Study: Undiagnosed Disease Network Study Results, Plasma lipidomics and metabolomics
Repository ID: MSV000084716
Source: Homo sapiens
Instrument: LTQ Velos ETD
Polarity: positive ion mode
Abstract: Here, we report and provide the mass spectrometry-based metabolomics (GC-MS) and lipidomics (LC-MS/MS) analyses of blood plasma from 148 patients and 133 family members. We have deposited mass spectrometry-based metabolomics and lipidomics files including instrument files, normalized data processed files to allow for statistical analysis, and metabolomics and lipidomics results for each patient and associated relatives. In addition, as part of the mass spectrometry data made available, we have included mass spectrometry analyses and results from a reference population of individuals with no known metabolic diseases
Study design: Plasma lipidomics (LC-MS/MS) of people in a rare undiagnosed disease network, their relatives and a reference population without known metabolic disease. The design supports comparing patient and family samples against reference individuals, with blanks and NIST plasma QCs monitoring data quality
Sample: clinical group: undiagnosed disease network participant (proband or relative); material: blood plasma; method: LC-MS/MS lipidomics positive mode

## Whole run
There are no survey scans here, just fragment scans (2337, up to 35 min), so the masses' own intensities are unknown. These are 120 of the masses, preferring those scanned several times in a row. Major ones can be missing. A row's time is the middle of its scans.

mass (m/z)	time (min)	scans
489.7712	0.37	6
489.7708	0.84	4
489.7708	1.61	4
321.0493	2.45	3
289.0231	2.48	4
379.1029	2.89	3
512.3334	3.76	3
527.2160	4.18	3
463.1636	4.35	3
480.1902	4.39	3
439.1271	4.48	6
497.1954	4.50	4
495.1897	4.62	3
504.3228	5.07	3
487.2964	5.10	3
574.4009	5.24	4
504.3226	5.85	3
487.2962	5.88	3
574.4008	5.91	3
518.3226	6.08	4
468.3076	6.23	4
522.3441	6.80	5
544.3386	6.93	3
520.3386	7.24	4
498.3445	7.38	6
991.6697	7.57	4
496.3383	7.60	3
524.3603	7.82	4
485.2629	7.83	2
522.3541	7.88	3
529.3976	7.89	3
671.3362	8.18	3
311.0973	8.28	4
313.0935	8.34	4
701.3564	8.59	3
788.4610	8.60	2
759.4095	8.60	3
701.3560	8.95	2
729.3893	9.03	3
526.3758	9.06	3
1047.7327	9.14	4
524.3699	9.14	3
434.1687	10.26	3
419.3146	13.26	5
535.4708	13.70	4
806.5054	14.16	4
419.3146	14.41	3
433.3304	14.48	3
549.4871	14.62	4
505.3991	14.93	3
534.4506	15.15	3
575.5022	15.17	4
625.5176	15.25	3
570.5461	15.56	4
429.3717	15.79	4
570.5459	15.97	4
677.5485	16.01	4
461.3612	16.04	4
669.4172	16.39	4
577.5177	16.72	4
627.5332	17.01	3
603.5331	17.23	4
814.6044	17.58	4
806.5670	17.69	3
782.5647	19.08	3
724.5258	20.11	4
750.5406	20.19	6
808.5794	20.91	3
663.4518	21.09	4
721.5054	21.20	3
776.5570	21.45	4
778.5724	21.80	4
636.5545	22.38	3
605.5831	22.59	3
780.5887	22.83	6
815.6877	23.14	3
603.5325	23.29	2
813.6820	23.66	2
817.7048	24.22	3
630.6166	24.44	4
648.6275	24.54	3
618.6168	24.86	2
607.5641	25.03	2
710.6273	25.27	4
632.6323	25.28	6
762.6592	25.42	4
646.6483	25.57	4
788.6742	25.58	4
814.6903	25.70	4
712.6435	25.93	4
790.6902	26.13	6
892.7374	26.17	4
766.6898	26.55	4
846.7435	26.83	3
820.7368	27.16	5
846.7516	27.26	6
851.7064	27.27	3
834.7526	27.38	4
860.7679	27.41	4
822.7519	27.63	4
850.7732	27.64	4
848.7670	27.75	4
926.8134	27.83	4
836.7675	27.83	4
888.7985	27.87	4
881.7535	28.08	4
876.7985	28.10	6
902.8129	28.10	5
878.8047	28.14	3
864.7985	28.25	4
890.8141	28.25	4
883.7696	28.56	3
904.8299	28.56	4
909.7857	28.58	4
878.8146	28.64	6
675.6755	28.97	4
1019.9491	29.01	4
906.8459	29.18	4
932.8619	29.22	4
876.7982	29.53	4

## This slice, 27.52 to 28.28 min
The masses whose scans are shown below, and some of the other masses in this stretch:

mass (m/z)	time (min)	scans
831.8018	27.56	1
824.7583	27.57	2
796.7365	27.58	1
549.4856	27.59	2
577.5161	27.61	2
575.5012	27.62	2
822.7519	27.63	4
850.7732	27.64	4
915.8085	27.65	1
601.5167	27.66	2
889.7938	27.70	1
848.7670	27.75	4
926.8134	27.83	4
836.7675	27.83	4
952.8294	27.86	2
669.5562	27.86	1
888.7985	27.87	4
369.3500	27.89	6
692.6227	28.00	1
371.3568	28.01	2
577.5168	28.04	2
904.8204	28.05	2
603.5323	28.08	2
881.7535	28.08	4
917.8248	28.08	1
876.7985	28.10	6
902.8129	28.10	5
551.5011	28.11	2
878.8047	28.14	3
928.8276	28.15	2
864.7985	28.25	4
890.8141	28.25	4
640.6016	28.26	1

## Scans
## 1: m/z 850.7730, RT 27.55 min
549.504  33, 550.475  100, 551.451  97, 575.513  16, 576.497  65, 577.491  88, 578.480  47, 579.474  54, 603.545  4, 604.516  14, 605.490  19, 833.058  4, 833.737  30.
Best ion formula, uncertain: C53H102NO6+. The selected precursor is its M+2 isotope peak.

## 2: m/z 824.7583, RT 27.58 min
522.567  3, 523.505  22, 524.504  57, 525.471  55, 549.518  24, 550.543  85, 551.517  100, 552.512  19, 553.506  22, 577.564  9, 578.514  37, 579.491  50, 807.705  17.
Best ion formula, uncertain: C51H100NO6+. The selected precursor is its M+2 isotope peak.

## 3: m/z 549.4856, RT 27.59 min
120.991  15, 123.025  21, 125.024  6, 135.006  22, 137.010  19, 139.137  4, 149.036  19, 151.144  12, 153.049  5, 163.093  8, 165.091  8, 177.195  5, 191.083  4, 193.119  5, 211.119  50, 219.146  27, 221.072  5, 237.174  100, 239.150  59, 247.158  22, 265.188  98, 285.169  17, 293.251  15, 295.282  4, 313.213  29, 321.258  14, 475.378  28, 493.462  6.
Composition C35H65O4+; not identified further. This scan alone may not settle the call. Some main peaks are unassigned, so the spectrum may be mixed.

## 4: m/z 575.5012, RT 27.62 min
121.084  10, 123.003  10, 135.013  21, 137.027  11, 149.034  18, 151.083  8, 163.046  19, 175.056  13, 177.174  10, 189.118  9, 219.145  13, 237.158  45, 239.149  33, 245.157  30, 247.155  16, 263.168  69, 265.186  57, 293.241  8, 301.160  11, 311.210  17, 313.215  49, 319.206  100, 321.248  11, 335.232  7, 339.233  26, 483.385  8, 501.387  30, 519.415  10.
Composition C37H67O4+; not identified further. This scan alone may not settle the call. Some main peaks are unassigned, so the spectrum may be mixed.

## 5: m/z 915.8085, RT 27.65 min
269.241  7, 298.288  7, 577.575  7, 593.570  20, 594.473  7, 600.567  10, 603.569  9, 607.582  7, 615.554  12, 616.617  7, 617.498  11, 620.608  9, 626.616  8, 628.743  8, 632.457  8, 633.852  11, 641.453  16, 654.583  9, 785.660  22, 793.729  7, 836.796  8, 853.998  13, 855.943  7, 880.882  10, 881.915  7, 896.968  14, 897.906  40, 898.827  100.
Composition C57H107N2O6+; not identified further. Another ion of the same compound would help confirm this. Some main peaks are unassigned, so the spectrum may be mixed.

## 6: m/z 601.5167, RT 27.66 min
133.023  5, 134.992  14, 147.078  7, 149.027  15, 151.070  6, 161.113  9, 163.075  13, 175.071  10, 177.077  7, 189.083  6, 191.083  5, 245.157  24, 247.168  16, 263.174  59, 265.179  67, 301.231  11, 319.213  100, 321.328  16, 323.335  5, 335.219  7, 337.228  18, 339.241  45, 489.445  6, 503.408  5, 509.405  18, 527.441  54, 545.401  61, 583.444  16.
Best ion formula, uncertain: C39H69O4+. This scan alone may not settle the call. Some main peaks are unassigned, so the spectrum may be mixed.

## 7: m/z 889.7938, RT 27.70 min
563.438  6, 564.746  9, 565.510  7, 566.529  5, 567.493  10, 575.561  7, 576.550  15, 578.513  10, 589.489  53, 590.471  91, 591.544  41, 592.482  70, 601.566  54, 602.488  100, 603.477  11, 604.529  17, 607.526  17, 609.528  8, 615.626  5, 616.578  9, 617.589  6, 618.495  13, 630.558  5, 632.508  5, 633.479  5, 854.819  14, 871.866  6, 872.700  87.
Best ion formula, uncertain: C55H105N2O6+. Another ion of the same compound would help confirm this.

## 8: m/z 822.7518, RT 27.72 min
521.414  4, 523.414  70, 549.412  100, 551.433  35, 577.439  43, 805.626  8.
Composition C51H100NO6+; not identified further. This scan alone may not settle the call. Some main peaks are unassigned, so the spectrum may be mixed.

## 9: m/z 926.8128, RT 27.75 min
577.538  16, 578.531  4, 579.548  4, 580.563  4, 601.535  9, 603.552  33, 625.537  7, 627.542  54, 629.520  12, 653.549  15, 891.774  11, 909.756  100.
Best ion formula, uncertain: C59H108NO6+.

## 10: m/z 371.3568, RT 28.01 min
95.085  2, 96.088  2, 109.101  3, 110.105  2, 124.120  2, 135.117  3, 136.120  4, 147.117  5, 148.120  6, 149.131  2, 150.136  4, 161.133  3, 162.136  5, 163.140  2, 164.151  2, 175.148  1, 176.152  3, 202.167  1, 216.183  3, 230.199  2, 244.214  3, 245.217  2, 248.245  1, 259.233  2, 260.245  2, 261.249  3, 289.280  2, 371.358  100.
Fragments with one fitting formula: 161.133 C12H17+, 147.117 C11H15+, 135.117 C10H15+, 109.101 C8H13+, 95.085 C7H11+.

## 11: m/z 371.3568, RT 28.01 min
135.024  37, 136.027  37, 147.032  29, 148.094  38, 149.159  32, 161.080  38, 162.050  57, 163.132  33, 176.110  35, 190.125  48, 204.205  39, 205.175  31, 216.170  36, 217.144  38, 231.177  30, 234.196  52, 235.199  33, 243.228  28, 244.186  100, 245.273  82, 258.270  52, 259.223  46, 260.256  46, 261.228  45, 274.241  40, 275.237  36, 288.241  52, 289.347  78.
Best ion formula, uncertain: C27H45+. The selected precursor is its M+2 isotope peak.

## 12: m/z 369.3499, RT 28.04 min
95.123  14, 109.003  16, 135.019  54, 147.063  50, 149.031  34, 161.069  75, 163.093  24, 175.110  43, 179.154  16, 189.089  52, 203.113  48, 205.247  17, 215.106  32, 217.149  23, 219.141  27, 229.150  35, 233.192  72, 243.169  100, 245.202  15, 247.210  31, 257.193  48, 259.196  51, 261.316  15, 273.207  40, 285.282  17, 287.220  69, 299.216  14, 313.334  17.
Composition C27H45+; not identified further. This scan alone may not settle the call. Some main peaks are unassigned, so the spectrum may be mixed.

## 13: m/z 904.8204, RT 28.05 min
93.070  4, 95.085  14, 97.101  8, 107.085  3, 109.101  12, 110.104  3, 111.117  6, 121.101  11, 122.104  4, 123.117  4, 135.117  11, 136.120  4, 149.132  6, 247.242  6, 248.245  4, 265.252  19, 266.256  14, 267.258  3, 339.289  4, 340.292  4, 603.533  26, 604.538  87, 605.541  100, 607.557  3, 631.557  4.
Composition C57H108NO6+; not identified further. The selected precursor is its M+2 isotope peak.

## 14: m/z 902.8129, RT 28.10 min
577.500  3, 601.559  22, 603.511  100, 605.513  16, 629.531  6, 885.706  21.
Best ion formula, uncertain: C57H108NO6+. This scan alone may not settle the call. Some main peaks are unassigned, so the spectrum may be mixed.

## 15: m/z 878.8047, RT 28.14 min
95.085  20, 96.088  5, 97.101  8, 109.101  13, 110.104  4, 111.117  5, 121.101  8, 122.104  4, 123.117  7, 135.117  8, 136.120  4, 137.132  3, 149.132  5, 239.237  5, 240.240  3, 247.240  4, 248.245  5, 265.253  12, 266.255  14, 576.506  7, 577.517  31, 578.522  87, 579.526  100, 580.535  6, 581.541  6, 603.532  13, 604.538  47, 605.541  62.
Best ion formula, uncertain: C55H106NO6+. The selected precursor is its M+2 isotope peak.

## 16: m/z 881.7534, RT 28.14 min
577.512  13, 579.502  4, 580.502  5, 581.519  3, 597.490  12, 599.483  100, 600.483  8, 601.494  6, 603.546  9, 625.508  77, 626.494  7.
Composition C55H102NaO6+; not identified further. This scan alone may not settle the call. Some main peaks are unassigned, so the spectrum may be mixed.

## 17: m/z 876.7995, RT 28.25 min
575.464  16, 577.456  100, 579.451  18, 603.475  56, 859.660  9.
Composition C55H106NO6+; not identified further. This scan alone may not settle the call. Some main peaks are unassigned, so the spectrum may be mixed.

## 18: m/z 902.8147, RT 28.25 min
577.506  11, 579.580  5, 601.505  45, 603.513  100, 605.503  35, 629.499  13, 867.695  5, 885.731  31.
Best ion formula, uncertain: C57H108NO6+. Some main peaks are unassigned, so the spectrum may be mixed.

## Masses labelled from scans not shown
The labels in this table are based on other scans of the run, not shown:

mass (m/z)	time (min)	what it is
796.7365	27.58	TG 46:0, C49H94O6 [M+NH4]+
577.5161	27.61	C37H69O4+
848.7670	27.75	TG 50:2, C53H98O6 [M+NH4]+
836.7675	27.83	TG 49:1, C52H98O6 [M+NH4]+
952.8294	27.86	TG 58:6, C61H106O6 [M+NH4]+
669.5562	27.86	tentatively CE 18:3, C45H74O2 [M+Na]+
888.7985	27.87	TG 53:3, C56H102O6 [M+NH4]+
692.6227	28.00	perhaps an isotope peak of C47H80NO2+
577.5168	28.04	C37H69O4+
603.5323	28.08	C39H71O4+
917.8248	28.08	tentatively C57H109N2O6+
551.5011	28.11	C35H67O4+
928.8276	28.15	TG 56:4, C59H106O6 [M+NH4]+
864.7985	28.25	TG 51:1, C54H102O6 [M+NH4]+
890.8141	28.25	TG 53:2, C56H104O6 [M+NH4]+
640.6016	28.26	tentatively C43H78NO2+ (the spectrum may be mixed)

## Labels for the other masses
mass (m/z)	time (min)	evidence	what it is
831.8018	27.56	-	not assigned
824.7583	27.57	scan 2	perhaps an isotope peak of C51H100NO6+
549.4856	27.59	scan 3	probably C35H65O4+ (the spectrum may be mixed)
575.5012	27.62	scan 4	probably C37H67O4+ (the spectrum may be mixed)
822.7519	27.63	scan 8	probably C51H100NO6+ (the spectrum may be mixed)
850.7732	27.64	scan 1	perhaps an isotope peak of C53H102NO6+
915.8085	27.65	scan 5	probably C57H107N2O6+ (the spectrum may be mixed)
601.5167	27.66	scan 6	tentatively C39H69O4+ (the spectrum may be mixed)
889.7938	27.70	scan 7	tentatively C55H105N2O6+
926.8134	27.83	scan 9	tentatively C59H108NO6+
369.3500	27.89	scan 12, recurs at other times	probably C27H45+ (the spectrum may be mixed) (perhaps background, or a peak's tail)
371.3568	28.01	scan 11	perhaps an isotope peak of C27H45+
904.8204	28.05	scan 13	perhaps an isotope peak of C57H108NO6+
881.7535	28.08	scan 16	probably C55H102NaO6+ (the spectrum may be mixed)
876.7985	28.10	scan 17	probably C55H106NO6+ (the spectrum may be mixed)
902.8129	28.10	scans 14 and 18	tentatively C57H108NO6+ (the spectrum may be mixed)
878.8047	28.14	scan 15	perhaps an isotope peak of C55H106NO6+